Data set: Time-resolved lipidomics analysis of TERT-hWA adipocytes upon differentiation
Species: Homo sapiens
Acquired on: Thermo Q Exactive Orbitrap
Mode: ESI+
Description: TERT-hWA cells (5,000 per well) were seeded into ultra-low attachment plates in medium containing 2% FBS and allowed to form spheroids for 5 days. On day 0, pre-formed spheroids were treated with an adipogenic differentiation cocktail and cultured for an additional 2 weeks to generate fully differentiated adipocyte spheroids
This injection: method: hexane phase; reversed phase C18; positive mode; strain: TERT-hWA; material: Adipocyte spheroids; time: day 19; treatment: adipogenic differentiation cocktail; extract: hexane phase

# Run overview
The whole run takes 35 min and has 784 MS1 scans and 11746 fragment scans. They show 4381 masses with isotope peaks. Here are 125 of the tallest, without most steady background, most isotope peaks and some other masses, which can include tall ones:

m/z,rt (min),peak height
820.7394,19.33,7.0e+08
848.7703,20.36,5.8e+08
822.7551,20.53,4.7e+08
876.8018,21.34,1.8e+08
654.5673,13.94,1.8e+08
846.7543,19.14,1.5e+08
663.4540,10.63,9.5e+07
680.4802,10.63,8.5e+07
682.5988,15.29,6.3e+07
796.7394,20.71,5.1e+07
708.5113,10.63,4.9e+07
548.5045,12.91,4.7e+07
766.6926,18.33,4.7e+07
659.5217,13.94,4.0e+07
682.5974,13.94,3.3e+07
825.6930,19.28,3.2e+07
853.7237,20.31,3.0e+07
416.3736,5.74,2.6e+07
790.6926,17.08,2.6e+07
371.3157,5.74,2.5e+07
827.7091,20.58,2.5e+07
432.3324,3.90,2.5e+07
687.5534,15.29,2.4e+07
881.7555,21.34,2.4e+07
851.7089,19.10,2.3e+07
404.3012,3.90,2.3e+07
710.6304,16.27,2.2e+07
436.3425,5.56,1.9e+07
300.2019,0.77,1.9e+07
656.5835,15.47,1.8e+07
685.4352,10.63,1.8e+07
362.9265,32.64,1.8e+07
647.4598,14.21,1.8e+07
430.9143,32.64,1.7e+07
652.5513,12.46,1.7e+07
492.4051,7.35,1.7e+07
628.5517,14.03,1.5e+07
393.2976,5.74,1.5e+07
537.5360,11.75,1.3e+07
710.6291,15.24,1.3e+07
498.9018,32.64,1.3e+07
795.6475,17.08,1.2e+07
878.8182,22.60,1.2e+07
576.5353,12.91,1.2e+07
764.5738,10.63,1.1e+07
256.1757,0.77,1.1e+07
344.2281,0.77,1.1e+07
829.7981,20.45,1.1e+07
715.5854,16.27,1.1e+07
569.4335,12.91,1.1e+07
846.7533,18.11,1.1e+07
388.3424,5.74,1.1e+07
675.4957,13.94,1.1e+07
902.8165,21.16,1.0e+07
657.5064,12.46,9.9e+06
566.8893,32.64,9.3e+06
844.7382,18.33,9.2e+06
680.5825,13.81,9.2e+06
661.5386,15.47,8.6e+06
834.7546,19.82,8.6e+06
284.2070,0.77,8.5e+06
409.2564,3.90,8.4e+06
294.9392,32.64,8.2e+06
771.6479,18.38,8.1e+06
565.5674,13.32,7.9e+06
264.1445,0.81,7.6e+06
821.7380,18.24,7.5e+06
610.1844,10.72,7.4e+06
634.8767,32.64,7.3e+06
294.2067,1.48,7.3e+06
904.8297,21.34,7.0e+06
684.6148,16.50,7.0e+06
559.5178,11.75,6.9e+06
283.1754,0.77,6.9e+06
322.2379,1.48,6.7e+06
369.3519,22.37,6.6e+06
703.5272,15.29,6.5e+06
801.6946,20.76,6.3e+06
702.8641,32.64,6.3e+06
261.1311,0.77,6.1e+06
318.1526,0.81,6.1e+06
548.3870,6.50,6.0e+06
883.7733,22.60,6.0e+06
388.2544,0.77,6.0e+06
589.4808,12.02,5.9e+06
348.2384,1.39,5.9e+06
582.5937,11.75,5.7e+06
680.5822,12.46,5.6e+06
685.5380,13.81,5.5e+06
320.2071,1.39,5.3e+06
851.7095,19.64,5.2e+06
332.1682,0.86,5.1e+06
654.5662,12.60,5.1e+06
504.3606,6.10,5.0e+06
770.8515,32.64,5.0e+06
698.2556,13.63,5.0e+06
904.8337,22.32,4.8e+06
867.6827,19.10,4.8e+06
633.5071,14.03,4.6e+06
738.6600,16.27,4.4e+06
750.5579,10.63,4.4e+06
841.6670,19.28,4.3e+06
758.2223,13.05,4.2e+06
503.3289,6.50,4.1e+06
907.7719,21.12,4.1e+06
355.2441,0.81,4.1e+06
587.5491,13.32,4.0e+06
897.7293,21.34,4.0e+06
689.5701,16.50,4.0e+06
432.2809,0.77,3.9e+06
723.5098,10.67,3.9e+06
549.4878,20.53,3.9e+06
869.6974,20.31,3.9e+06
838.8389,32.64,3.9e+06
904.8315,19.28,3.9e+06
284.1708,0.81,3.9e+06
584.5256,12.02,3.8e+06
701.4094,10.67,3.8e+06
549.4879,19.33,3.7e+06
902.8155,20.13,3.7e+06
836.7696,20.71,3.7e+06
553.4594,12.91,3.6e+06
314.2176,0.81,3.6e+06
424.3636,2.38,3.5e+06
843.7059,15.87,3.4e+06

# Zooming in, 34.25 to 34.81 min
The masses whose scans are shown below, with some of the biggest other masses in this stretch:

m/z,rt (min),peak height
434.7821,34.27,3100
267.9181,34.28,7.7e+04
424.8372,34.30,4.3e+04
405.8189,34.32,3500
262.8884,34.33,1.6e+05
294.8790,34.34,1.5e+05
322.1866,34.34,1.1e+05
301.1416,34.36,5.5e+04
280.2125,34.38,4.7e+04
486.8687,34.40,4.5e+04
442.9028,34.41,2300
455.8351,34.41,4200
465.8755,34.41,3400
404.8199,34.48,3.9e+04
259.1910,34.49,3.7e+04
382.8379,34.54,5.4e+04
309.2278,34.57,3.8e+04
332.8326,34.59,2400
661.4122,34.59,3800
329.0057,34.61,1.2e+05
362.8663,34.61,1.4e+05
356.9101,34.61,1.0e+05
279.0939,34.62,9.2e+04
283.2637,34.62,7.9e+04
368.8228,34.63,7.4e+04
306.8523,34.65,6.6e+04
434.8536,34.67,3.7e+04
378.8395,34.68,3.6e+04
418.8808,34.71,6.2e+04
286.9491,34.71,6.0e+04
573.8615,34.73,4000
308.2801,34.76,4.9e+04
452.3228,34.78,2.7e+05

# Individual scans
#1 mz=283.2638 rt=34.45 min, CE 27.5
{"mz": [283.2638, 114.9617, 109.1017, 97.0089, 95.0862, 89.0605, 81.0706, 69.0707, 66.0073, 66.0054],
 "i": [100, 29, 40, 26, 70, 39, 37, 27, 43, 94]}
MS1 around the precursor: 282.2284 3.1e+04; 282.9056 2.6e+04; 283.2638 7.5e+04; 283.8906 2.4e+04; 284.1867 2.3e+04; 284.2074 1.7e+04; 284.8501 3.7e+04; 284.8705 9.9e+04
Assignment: Ion formula probably C18H35O2+. The spectrum may be mixed.
Peak assignments: 283.2638 C18H35O2+ (precursor); 109.1017 C8H13+ (C10H22O2 lost); 95.0862 C7H11+ (C11H24O2 lost); 81.0706 C6H9+; 69.0707 C5H9+

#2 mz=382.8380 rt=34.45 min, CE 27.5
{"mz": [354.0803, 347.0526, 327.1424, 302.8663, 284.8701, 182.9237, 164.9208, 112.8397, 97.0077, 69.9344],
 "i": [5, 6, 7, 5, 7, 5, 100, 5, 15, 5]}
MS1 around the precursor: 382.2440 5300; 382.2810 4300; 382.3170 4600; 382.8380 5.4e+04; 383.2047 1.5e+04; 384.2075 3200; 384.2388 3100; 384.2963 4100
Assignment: Reads as inorganic or metal-containing ion.

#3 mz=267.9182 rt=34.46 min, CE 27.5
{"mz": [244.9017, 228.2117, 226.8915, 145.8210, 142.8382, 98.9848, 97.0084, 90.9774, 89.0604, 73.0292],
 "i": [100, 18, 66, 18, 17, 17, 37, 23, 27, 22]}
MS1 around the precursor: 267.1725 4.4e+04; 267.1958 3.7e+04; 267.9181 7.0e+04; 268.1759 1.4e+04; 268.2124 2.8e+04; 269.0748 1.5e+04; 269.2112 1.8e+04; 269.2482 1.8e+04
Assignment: Reads as inorganic or metal-containing ion. The spectrum may be mixed.

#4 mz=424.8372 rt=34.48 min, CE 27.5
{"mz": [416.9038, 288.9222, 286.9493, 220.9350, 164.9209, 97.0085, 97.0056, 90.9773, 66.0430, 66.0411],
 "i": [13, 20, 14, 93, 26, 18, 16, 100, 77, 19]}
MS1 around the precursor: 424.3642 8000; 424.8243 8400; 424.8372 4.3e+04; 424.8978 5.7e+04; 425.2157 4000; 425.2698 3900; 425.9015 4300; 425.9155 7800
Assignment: Reads as inorganic or metal-containing ion. The spectrum may be mixed.

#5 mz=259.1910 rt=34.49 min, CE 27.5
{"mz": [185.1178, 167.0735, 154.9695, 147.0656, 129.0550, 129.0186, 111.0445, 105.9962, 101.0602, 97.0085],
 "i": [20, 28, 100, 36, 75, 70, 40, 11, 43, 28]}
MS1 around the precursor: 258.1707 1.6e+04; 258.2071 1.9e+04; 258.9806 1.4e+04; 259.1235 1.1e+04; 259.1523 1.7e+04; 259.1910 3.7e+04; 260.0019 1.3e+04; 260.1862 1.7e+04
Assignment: Likely formula C14H26O4 ([M+H]+, ion C14H27O4+). The spectrum may be mixed.

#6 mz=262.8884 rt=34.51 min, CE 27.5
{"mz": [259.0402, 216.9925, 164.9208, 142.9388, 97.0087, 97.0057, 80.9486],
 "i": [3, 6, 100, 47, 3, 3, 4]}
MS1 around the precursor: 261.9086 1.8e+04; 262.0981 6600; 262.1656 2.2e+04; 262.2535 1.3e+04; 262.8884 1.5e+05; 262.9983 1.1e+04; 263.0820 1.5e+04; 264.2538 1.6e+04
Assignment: Reads as inorganic or metal-containing ion.

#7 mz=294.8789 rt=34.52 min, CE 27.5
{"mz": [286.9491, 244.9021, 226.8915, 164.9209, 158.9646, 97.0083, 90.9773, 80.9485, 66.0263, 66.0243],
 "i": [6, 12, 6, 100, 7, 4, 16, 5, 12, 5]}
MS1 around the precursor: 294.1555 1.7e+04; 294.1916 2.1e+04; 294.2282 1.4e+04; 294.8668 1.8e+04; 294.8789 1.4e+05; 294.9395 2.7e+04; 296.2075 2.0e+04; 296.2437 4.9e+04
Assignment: Reads as inorganic or metal-containing ion.

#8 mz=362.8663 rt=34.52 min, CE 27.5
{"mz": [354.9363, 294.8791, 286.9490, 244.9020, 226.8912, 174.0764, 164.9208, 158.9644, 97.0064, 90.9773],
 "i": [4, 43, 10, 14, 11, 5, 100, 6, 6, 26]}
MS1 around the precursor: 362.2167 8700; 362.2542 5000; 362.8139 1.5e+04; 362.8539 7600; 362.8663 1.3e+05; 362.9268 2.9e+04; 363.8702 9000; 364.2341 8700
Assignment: Reads as inorganic or metal-containing ion.

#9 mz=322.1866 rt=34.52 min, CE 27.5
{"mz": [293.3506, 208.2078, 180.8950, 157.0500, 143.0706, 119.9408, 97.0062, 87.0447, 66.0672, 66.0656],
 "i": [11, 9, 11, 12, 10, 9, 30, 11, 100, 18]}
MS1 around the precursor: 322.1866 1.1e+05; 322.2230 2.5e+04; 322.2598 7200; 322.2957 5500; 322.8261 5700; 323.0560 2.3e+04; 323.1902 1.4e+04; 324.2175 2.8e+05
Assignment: Low-mass fragments fit 143.0706 C7H11O3+, 87.0447 C4H7O2+. No confident formula. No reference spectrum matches.

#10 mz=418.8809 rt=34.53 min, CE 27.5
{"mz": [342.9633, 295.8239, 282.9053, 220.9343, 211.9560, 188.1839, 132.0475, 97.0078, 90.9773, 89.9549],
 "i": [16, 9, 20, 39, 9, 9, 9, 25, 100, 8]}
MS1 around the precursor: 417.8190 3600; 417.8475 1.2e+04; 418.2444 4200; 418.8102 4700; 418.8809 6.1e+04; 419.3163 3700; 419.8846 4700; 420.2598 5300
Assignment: Reads as inorganic or metal-containing ion.

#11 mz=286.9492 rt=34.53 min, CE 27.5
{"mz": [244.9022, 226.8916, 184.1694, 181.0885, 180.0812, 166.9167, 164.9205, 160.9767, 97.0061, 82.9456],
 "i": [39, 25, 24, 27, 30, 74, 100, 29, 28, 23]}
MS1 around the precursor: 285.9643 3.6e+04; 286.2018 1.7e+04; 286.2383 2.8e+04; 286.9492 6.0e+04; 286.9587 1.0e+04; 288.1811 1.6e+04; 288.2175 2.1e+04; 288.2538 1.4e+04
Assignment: Reads as inorganic or metal-containing ion. A better scan would help confirm this. The spectrum may be mixed.

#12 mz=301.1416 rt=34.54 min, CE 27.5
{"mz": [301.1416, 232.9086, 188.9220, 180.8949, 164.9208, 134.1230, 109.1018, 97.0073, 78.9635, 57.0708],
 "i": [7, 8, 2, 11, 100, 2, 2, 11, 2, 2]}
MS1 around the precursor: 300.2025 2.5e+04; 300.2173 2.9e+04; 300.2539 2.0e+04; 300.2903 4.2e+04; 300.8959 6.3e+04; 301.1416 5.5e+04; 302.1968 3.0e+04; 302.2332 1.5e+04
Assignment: The ion is C16H22NaO4+. This ion alone may not settle the call. Much of the strong signal is not assigned to this ion. The spectrum may be mixed.

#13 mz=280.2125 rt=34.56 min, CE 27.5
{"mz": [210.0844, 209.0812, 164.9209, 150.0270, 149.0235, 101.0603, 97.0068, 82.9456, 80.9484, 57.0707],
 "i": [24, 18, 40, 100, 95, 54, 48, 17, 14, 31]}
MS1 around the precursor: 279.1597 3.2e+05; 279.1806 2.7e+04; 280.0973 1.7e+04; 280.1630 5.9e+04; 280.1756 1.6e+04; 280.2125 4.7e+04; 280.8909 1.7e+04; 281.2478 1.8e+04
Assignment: Ion formula probably C13H30NO5+. The spectrum may be mixed.

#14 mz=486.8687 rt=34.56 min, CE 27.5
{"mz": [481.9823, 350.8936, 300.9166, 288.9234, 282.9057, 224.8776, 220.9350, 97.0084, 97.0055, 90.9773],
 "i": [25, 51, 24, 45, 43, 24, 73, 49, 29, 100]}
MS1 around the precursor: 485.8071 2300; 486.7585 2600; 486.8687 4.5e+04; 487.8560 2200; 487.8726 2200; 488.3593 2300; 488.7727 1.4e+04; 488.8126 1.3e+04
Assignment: Reads as inorganic or metal-containing ion.

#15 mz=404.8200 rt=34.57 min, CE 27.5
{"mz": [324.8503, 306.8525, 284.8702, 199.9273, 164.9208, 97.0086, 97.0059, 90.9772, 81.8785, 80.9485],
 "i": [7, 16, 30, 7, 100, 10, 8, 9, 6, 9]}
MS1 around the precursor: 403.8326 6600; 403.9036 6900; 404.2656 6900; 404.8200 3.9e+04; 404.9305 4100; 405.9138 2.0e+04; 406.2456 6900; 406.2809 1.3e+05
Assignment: Reads as inorganic or metal-containing ion.

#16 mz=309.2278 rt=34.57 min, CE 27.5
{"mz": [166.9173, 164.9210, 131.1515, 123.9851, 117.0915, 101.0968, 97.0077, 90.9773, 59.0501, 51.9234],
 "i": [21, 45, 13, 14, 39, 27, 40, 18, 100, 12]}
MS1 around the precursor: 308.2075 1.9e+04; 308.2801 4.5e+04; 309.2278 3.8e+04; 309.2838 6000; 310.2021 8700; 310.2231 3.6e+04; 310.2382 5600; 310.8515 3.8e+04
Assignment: Tentatively PPG (5), CC(O)COC(C)COC(C)COC(C)COC(C)CO (C15H32O6, [M+H]+). Much of the strong signal is not assigned to this ion.

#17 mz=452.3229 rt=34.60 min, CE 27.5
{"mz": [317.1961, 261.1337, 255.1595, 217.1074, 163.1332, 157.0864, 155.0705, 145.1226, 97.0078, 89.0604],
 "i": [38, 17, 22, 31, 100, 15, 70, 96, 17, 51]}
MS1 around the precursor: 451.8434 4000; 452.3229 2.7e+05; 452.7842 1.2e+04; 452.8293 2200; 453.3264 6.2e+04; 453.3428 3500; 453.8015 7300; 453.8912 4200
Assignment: Tentatively Bis[2-(2-butoxyethoxy)ethyl] hexandioate, CCCCOCCOCCOC(=O)CCCCC(=O)OCCOCCOCCCC (C22H42O8, [M+NH4]+).
Peak assignments: 217.1074 C10H17O5+; 163.1332 C8H19O3+; 157.0864 C8H13O3+; 155.0705 C8H11O3+; 145.1226 C8H17O2+; 89.0604 C4H9O2+
Structure candidates for C22H42O8 [M+NH4]+, most likely first: Bis[2-(2-butoxyethoxy)ethyl] hexandioate, CCCCOCCOCCOC(=O)CCCCC(=O)OCCOCCOCCCC 0.69; not listed 0.31

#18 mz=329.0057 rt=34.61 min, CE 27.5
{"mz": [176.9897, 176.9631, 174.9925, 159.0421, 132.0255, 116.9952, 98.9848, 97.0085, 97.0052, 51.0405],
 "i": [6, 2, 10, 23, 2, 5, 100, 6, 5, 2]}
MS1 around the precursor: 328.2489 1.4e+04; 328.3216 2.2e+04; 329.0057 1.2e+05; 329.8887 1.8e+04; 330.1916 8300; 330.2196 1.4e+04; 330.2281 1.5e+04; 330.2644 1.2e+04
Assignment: Ion formula probably C9H19Cl3O4P+. The selected precursor is its M+2 isotope peak.

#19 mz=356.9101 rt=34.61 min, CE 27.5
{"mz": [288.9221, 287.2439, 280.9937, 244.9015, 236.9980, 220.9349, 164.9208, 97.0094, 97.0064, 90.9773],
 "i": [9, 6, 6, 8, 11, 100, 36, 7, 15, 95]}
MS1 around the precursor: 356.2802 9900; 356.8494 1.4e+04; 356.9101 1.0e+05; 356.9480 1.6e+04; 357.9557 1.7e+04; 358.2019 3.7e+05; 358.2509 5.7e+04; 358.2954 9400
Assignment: Reads as inorganic or metal-containing ion.

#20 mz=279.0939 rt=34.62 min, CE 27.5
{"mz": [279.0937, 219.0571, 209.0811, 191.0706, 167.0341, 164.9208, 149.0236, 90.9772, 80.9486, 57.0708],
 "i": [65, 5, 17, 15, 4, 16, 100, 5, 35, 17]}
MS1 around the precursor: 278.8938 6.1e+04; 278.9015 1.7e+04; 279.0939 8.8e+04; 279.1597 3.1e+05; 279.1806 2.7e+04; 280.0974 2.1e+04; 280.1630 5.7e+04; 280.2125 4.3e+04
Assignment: Ion formula probably C18H16OP+. Much of the strong signal is not assigned to this ion. The spectrum may be mixed.

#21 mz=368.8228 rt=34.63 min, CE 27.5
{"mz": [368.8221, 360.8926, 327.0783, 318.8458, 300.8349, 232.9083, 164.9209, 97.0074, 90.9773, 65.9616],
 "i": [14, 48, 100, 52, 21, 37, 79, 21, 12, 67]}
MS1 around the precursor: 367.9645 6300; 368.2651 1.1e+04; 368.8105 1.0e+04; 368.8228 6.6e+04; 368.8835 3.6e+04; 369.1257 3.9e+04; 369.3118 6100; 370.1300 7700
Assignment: Reads as inorganic or metal-containing ion. The spectrum may be mixed.

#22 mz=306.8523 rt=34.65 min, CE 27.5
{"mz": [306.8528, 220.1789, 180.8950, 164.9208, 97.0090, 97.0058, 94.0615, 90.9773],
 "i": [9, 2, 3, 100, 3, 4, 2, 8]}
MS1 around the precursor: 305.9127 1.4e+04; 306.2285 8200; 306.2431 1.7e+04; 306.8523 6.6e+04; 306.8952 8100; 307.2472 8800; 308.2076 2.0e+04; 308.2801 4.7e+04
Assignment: Reads as inorganic or metal-containing ion.

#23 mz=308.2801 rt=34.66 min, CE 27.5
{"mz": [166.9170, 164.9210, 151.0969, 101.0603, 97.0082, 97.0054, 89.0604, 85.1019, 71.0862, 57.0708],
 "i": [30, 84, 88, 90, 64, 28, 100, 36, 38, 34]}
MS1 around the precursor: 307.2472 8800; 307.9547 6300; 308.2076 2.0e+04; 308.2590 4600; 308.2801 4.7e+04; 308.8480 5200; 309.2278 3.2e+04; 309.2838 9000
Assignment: Ion formula probably C16H38NO4+. The call may need more than this one scan. The spectrum may be mixed.
Peak assignments: 151.0969 C6H15O4+ (C10H23N lost); 101.0603 C5H9O2+; 85.1019 C6H13+; 71.0862 C5H11+; 57.0708 C4H9+
Structure candidates for C16H34O4 [M+NH4]+, most likely first: 2-[2-(2-decoxyethoxy)ethoxy]ethanol, CCCCCCCCCCOCCOCCOCCO 0.28; 2-[2-(2-decan-2-yloxyethoxy)ethoxy]ethanol, CCCCCCCCC(C)OCCOCCOCCO 0.13; not listed 0.59

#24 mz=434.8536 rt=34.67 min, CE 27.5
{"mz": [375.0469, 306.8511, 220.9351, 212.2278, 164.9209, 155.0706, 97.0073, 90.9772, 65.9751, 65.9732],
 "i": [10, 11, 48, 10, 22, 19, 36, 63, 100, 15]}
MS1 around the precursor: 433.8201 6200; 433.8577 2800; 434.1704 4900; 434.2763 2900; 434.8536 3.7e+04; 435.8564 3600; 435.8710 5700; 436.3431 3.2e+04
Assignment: Reads as inorganic or metal-containing ion. A better scan would help confirm this.

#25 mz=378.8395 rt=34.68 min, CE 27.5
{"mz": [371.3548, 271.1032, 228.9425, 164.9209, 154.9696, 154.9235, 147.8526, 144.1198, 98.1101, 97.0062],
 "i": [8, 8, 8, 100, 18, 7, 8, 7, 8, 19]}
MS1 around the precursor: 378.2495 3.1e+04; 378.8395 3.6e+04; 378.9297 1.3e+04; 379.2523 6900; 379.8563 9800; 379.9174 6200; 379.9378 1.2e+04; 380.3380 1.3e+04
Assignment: Reads as inorganic or metal-containing ion.

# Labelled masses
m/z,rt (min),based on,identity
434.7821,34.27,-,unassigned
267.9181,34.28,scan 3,probably an inorganic or metal-containing ion
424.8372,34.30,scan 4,probably an inorganic or metal-containing ion
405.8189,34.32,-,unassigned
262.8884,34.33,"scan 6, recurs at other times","probably an inorganic or metal-containing ion (perhaps background, or a peak's tail)"
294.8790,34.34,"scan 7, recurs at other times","probably an inorganic or metal-containing ion (perhaps background, or a peak's tail)"
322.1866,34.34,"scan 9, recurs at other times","unassigned (perhaps background, or a peak's tail)"
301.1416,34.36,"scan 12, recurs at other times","probably C16H22NaO4+ (the spectrum may be mixed) (perhaps background, or a peak's tail)"
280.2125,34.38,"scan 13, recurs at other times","tentatively C13H30NO5+ (the spectrum may be mixed) (perhaps background, or a peak's tail)"
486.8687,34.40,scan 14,probably an inorganic or metal-containing ion
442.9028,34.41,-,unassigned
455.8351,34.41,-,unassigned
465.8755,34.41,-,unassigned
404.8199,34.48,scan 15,probably an inorganic or metal-containing ion
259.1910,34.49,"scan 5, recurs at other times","probably C14H26O4 [M+H]+ (the spectrum may be mixed) (perhaps background, or a peak's tail)"
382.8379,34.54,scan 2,probably an inorganic or metal-containing ion
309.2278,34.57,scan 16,"tentatively PPG (5), C15H32O6 [M+H]+ (the spectrum may be mixed), usually a lab contaminant"
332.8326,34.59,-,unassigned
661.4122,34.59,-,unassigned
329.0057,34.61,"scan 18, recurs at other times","perhaps an isotope peak of C9H19Cl3O4P+ (perhaps background, or a peak's tail)"
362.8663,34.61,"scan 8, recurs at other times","probably an inorganic or metal-containing ion (perhaps background, or a peak's tail)"
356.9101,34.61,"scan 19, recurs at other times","probably an inorganic or metal-containing ion (perhaps background, or a peak's tail)"
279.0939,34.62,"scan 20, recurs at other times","tentatively C18H16OP+ (the spectrum may be mixed) (perhaps background, or a peak's tail)"
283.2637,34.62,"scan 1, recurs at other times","tentatively C18H35O2+ (the spectrum may be mixed) (perhaps background, or a peak's tail)"
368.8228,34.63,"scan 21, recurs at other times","probably an inorganic or metal-containing ion (perhaps background, or a peak's tail)"
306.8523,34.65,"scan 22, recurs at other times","probably an inorganic or metal-containing ion (perhaps background, or a peak's tail)"
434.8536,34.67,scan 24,probably an inorganic or metal-containing ion
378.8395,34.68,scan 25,probably an inorganic or metal-containing ion
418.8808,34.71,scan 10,probably an inorganic or metal-containing ion
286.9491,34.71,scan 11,probably an inorganic or metal-containing ion
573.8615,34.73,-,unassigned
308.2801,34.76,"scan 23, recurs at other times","tentatively C16H38NO4+ (the spectrum may be mixed) (perhaps background, or a peak's tail)"
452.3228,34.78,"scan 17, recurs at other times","tentatively Bis[2-(2-butoxyethoxy)ethyl] hexandioate, C22H42O8 [M+NH4]+, usually a lab contaminant (perhaps background, or a peak's tail)"